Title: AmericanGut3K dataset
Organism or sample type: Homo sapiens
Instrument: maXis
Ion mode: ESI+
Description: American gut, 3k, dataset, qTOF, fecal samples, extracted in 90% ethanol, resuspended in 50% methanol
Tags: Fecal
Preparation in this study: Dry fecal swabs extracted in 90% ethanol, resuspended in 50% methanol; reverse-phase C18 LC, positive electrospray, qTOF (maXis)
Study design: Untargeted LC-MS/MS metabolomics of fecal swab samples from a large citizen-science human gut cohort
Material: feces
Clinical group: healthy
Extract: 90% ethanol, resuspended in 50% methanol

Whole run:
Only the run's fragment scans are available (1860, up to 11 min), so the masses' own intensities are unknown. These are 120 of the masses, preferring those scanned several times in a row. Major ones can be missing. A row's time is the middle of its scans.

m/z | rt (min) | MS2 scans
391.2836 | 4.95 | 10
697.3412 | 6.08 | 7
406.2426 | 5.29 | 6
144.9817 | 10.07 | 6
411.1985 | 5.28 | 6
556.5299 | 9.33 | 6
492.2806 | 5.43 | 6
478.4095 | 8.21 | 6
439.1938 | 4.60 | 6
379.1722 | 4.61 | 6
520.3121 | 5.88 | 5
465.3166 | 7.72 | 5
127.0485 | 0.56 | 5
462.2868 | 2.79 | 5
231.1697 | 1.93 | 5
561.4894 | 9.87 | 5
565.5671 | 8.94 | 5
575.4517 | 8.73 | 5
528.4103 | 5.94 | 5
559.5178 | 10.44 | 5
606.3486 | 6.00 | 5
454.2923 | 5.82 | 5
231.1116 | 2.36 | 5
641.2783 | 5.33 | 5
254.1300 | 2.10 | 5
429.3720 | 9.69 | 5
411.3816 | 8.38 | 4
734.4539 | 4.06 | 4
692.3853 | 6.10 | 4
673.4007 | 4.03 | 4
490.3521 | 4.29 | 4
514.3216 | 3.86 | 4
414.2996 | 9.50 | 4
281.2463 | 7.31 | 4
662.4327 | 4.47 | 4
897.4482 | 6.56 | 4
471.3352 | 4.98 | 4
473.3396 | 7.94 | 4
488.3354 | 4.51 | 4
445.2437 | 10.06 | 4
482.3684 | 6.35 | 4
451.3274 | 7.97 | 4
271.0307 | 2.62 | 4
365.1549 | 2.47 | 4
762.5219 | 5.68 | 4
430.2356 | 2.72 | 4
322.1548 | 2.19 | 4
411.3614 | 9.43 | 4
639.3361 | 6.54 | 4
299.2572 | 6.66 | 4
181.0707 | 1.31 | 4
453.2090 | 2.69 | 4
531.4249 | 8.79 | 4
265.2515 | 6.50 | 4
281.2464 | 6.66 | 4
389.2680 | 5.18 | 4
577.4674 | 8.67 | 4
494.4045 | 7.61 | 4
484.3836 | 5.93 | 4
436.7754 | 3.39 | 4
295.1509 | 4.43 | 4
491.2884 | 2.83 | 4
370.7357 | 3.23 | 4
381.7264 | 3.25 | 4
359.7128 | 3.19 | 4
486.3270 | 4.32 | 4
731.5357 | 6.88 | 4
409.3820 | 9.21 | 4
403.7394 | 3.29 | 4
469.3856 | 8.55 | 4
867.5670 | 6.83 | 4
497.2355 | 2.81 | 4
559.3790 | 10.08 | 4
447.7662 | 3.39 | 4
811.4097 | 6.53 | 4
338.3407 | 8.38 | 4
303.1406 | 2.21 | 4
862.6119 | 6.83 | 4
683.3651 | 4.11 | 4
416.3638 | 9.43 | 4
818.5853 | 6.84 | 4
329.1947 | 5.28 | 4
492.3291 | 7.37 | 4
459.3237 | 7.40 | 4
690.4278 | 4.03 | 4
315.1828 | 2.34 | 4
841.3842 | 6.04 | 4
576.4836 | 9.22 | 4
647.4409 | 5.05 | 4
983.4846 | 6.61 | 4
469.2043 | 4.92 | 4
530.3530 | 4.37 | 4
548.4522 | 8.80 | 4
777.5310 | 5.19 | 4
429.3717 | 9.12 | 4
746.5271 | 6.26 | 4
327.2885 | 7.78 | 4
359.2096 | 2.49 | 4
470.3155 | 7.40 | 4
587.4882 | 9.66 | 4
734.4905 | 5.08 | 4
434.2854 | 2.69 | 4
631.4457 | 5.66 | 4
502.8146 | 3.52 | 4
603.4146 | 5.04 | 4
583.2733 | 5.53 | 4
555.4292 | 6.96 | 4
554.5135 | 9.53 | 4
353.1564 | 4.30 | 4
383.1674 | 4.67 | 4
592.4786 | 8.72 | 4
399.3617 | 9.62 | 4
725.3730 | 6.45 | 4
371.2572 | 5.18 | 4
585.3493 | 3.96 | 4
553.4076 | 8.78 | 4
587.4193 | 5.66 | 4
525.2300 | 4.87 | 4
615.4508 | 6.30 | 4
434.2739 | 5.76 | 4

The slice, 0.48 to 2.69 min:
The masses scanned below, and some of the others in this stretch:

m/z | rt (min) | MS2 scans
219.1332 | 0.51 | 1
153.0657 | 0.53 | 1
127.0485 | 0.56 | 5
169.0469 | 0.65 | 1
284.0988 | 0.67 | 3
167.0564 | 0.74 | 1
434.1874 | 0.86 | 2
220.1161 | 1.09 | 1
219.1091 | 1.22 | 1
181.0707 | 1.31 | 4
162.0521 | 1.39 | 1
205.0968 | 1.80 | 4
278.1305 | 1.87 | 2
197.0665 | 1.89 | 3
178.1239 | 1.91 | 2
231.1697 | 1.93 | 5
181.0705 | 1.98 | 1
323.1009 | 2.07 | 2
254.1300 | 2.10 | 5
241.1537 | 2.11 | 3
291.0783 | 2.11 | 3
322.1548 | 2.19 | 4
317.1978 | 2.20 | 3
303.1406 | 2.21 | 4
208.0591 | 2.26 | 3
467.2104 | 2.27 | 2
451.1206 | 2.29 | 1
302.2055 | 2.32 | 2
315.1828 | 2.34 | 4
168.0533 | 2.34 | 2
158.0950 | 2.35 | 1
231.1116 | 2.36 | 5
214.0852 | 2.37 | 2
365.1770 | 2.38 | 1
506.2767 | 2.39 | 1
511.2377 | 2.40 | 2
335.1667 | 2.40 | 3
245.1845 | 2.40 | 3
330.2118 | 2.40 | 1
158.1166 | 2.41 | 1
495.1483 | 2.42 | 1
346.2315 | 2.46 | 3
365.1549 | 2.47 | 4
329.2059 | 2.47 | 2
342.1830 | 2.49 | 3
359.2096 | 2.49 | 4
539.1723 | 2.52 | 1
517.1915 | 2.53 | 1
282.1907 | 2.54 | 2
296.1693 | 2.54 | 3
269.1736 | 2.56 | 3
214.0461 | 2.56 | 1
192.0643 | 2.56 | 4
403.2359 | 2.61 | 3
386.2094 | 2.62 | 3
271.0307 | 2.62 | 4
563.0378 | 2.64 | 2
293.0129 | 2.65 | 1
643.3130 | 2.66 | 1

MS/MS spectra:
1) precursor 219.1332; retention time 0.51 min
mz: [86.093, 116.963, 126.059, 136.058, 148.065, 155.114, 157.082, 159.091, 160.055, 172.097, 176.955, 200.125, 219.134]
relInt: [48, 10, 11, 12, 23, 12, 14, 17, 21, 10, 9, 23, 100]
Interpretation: Composition C9H19N2O4+; not identified further. This scan alone may not settle the call. Much of the strong signal is not assigned to this ion.

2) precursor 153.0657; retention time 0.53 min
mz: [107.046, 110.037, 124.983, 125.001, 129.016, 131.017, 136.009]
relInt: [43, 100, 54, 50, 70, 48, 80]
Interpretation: Ion formula probably C7H9N2O2+.

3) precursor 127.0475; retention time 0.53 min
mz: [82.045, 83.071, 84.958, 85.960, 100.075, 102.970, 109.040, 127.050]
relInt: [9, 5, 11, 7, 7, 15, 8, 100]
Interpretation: Likely inorganic or metal-containing ion. This scan alone may not settle the call.

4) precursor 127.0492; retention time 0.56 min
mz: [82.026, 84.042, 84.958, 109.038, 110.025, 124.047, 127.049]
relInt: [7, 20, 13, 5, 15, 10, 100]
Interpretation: Composition C5H7N2O2+; not identified further. This scan alone may not settle the call.

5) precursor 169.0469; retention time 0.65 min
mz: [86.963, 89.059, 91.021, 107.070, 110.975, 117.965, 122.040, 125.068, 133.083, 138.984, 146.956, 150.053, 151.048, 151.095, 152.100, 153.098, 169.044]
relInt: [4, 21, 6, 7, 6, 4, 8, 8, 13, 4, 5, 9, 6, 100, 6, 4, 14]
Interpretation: Ion formula probably C6H10NaO4+. Much of the strong signal is not assigned to this ion.

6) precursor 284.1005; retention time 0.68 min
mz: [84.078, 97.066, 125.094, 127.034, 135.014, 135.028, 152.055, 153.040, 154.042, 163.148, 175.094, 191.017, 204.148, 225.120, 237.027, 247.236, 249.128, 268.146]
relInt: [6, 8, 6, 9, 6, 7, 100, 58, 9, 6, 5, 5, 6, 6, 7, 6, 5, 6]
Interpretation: C10H14N5O5+; most likely C10H13N5O5 as [M+H]+. No structure assigned. Likely class: Purine nucleosides.
Fragment ions: 97.066: C6H9O+; 152.055: C5H6N5O+; 153.040: C5H5N4O2+
Structure candidates for C10H13N5O5 [M+H]+, most likely first: 0.26 Guanosine, Nc1nc2c(ncn2C2OC(CO)C(O)C2O)c(=O)[nH]1; 0.03 Crotonoside, Nc1nc(O)nc2c1ncn2C1OC(CO)C(O)C1O; 0.71 something else

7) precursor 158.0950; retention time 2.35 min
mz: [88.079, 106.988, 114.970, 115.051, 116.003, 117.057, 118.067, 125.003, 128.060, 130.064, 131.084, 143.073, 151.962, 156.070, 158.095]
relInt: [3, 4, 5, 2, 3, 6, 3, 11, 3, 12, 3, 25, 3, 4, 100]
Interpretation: Composition C11H12N+; not identified further. Possibly formed in the source.
Fragment ions: 130.064: C9H8N+; 131.084: C10H11+; 158.095: C11H12N+ (precursor)

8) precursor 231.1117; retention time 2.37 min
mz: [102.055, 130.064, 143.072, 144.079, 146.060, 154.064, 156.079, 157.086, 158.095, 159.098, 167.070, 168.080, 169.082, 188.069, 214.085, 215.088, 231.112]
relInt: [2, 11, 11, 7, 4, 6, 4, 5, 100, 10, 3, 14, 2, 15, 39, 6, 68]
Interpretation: Neutral formula C13H14N2O2 ([M+H]+); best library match Tetrahydroharman-3-carboxylic acid, SMILES CC1NC(C(=O)O)Cc2c1[nH]c1ccccc21.
Fragment ions: 102.055: C4H8NO2+; 130.064: C9H8N+ indolylmethyl (quinolinium); 144.079: C10H10N+; 146.060: C9H8NO+; 154.064: C11H8N+; 158.095: C11H12N+; 168.080: C12H10N+; 188.069: C11H10NO2+; 214.085: C13H12NO2+; 231.112: C13H15N2O2+ (precursor)

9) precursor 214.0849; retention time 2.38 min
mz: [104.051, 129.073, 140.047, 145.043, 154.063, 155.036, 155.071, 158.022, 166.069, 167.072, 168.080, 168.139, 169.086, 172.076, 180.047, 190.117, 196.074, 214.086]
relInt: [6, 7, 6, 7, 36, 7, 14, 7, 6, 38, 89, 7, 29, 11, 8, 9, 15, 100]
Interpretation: Comes out with scan 8, and the two masses fit one molecule, C13H14N2O2, as [M+H]+ there and [M+H-NH3]+ here. So this ion is probably C13H12NO2+.
Fragment ions: 104.051: C7H6N+; 140.047: C10H6N+; 154.063: C11H8N+; 168.080: C12H10N+; 172.076: C11H10NO+; 196.074: C13H10NO+; 214.086: C13H12NO2+ (precursor)

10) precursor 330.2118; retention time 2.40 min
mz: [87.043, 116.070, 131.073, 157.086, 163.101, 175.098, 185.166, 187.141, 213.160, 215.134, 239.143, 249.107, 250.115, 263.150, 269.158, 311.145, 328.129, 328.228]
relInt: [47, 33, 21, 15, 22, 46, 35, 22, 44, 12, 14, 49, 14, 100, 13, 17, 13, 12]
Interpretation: By mass alone: 116.070 C5H10NO2+, 87.043 C4H7O2+.

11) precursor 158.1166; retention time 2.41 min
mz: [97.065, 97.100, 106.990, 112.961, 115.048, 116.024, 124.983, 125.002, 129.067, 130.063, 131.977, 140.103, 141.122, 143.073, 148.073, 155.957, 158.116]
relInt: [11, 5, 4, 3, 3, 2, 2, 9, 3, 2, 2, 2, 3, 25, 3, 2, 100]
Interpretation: Composition C8H16NO2+; not identified further.

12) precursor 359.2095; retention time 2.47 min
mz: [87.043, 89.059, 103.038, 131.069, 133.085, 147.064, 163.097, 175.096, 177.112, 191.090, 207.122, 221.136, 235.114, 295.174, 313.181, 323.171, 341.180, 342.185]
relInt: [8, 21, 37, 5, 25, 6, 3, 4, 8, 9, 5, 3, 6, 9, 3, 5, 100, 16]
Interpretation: Reads as magnesium adduct ion (MgC17H35O4S+).

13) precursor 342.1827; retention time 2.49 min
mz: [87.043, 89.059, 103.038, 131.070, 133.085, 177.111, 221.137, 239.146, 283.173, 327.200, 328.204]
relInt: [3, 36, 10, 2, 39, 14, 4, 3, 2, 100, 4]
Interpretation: Reads as magnesium adduct ion (MgC18H28N3S+).

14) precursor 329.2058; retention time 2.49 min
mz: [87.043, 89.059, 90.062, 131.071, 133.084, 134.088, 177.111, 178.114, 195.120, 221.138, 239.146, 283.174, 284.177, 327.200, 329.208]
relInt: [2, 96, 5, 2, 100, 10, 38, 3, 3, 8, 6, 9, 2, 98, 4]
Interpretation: Tentatively heptaethylene glycol, OCCOCCOCCOCCOCCOCCOCCO or a related isomer (C14H30O8, [M+H]+). The selected precursor is its M+2 isotope peak.

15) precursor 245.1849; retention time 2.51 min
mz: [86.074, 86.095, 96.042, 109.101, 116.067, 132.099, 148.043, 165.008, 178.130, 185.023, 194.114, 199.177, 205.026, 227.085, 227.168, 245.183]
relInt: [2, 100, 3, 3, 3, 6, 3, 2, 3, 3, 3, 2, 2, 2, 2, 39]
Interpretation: C12H25N2O3+; most likely C12H24N2O3 as [M+H]+. No structure assigned. Likely class: Carboxylic acids and derivatives.
Fragment ions: 86.095: C5H12N+; 132.099: C6H14NO2+; 245.183: C12H25N2O3+ (precursor)

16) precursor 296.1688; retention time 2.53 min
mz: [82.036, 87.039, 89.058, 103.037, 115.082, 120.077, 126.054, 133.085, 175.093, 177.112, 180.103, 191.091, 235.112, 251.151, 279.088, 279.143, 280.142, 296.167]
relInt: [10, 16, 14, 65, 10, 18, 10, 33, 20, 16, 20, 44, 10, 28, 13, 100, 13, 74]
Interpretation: Ion formula probably C12H26NO7+. The call may need more than this one scan.
Fragment ions: 89.058: C4H9O2+; 103.037: C4H7O3+; 133.085: C6H13O3+; 177.112: C8H17O4+; 180.103: C10H14NO2+; 191.091: C8H15O5+; 279.143: C12H23O7+; 296.167: C12H26NO7+ (precursor)

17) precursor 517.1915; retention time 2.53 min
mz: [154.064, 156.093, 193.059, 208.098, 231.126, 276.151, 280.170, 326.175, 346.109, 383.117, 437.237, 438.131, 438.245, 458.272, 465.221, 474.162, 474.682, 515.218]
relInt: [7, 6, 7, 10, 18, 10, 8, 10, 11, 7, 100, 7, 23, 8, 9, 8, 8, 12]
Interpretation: Ion formula probably C18H38NaO13S+. This ion alone may not settle the call.
Fragment ions: 383.117: C12H24NaO12+; 437.237: C18H38NaO10+

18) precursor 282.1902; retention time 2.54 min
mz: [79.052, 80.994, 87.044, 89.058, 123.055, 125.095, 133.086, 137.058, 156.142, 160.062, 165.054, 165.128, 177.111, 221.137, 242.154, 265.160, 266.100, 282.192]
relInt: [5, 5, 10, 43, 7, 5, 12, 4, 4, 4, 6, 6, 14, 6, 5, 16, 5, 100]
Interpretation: Ion formula probably C12H28NO6+.
Fragment ions: 79.052: C6H7+; 87.044: C4H7O2+; 89.058: C4H9O2+; 125.095: C8H13O+; 133.086: C6H13O3+; 137.058: C8H9O2+; 165.128: C11H17O+; 177.111: C8H17O4+; 221.137: C10H21O5+; 265.160: C12H25O6+; 282.192: C12H28NO6+ (precursor)

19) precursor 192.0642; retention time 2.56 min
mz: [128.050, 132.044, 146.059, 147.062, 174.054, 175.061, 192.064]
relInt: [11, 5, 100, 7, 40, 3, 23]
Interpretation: [M+H]+ of C10H9NO3, probably (2-oxo-2,3-dihydro-1H-indol-3-yl)acetic acid, O=C(O)CC1C(O)=Nc2ccccc21. Likely class: Indoles and derivatives.
Fragment ions: 128.050: C9H6N+; 132.044: C8H6NO+ from *C1C(O)=Nc2ccccc21; 146.059: C9H8NO+; 174.054: C10H8NO2+; 192.064: C10H10NO3+ (precursor)
Structure candidates for C10H9NO3 [M+H]+, most likely first: 0.78 (2-oxo-2,3-dihydro-1H-indol-3-yl)acetic acid, O=C(O)CC1C(O)=Nc2ccccc21; 0.03 4-hydroxy-1,2-dihydroquinoline-2-carboxylic acid, O=C(O)C1C=C(O)c2ccccc2N1; 0.19 something else

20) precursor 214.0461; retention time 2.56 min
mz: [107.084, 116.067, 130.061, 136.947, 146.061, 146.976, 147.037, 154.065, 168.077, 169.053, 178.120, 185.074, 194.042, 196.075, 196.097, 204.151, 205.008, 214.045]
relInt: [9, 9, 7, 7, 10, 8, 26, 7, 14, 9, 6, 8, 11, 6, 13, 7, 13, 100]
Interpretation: Elutes with scan 19, and together they fit one molecule, C10H9NO3, as [M+H]+ there and [M+Na]+ here. That would make the ion C10H9NNaO3+.

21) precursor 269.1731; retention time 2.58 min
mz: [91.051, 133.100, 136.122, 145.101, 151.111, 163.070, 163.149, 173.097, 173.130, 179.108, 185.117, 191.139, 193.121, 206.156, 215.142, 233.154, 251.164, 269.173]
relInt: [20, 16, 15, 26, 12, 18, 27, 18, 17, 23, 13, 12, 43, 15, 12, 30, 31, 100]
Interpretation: C15H25O4+; most likely C15H24O4 as [M+H]+. No structure assigned.
Fragment ions: 133.100: C10H13+; 145.101: C11H13+; 151.111: C10H15O+; 173.130: C13H17+; 185.117: C10H17O3+; 193.121: C12H17O2+; 215.142: C15H19O+; 233.154: C15H21O2+; 251.164: C15H23O3+; 269.173: C15H25O4+ (precursor)

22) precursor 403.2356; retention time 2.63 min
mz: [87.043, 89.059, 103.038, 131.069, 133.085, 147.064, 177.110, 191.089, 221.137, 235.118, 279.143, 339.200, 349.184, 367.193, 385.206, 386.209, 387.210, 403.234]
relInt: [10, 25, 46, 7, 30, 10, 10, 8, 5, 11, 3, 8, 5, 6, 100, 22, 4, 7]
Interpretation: Reads as magnesium adduct ion (MgC14H36N4O6Na+).

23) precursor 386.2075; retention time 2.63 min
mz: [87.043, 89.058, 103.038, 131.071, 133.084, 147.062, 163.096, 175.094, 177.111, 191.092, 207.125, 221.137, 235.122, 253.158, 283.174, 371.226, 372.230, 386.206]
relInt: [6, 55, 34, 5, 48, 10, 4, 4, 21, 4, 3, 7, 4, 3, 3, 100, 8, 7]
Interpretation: By mass alone: 103.038 C4H7O3+, 89.058 C4H9O2+, 87.043 C4H7O2+.

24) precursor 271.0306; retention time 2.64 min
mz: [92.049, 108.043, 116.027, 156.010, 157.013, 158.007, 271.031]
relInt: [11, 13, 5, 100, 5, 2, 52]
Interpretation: sulfamethizole, C9H10N4O2S2, [M+H]+, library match (level 2). SMILES Cc1nnc(NS(=O)(=O)c2ccc(N)cc2)s1.
Fragment ions: 92.049: C6H6N+ from *c1ccc(N)cc1; 108.043: C6H6NO+; 116.027: C3H6N3S+; 156.010: C6H6NO2S+ from *S(=O)(=O)c1ccc(N)cc1; 158.007: C6H8NS2+; 271.031: C9H11N4O2S2+ (precursor)

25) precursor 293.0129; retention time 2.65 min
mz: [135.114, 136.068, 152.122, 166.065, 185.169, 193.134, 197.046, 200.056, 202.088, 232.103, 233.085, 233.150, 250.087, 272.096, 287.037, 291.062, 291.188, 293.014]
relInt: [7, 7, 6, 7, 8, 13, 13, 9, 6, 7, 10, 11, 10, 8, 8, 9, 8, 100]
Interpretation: Comes out with scan 24, and the two masses fit one molecule, C9H10N4O2S2, as [M+H]+ there and [M+Na]+ here. The ion is then C9H10N4NaO2S2+.

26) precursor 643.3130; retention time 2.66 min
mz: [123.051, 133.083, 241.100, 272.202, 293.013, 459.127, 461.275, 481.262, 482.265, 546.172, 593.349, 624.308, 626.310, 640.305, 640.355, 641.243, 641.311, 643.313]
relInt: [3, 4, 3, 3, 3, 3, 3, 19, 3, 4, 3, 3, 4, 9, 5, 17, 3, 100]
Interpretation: Ion formula probably C26H52NaO16+. This scan alone may not settle the call.

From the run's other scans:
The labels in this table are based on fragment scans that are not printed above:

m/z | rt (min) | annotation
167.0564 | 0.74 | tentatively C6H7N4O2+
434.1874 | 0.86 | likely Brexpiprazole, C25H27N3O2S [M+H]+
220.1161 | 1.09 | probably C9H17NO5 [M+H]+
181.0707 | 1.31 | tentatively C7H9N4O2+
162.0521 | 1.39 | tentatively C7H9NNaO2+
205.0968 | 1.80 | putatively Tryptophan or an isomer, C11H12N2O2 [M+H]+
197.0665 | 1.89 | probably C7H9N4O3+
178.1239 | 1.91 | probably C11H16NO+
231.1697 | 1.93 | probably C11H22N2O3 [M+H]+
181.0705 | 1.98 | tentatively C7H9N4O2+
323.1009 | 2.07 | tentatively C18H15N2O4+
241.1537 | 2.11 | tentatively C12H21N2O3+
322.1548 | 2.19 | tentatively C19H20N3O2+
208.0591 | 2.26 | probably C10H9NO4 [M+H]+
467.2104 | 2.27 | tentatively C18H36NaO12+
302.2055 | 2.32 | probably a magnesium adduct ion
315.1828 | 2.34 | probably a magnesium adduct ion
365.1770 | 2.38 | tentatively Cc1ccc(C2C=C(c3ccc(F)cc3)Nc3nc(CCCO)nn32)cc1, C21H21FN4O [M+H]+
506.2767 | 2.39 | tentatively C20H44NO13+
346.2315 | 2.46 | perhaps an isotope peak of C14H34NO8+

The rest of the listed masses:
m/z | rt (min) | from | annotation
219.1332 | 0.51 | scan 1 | probably C9H19N2O4+ (the spectrum may be mixed)
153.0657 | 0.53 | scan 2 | tentatively C7H9N2O2+
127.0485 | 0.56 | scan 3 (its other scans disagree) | probably an inorganic or metal-containing ion
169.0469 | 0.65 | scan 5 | tentatively C6H10NaO4+ (the spectrum may be mixed)
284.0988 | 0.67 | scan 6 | probably C10H13N5O5 [M+H]+
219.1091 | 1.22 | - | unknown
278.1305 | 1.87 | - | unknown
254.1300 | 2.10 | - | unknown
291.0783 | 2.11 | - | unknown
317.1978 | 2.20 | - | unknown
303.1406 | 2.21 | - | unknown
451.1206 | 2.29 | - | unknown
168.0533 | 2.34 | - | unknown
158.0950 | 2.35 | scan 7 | C11H12N+
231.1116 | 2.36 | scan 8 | putatively Tetrahydroharman-3-carboxylic acid, C13H14N2O2 [M+H]+
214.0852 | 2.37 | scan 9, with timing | probably [M+H-NH3]+ of the molecule that gives 231.1116 (putatively Tetrahydroharman-3-carboxylic acid)
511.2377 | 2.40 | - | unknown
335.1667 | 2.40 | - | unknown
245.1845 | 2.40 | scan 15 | probably C12H24N2O3 [M+H]+
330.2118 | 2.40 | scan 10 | unknown
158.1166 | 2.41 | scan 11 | probably C8H16NO2+
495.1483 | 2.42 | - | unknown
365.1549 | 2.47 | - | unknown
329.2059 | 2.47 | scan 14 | perhaps an isotope peak of C14H31O8+
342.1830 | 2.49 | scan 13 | probably a magnesium adduct ion, in a PEG-type series, so probably a contaminant
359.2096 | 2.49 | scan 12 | probably a magnesium adduct ion
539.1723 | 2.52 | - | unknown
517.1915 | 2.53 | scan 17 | tentatively C18H38NaO13S+
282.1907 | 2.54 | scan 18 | tentatively C12H28NO6+
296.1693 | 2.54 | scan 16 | tentatively C12H26NO7+
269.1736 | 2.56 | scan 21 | probably C15H24O4 [M+H]+
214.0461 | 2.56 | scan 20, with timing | probably [M+Na]+ of the molecule that gives 192.0643 (likely (2-oxo-2,3-dihydro-1H-indol-3-yl)acetic acid)
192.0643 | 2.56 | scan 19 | likely (2-oxo-2,3-dihydro-1H-indol-3-yl)acetic acid, C10H9NO3 [M+H]+
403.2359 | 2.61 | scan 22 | probably a magnesium adduct ion
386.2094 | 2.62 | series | probably an ethoxylated polymer, in a series 44.026 Da apart in neutral mass
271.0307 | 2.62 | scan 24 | putatively sulfamethizole, C9H10N4O2S2 [M+H]+, often an added standard
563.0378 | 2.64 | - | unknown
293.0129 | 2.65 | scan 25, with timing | probably [M+Na]+ of the molecule that gives 271.0307 (putatively sulfamethizole), often an added standard
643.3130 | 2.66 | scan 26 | tentatively C26H52NaO16+

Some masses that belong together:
- At 2.36 min, 2 masses probably come from one molecule, putatively Tetrahydroharman-3-carboxylic acid (C13H14N2O2): 231.1116 [M+H]+ and 214.0852 [M+H-NH3]+.
- At 2.56 min, 2 masses probably come from one molecule, likely (2-oxo-2,3-dihydro-1H-indol-3-yl)acetic acid (C10H9NO3): 192.0643 [M+H]+ and 214.0461 [M+Na]+.
- At 2.62 min, 2 masses probably come from one molecule, putatively sulfamethizole (C9H10N4O2S2), often an added standard: 271.0307 [M+H]+ and 293.0129 [M+Na]+.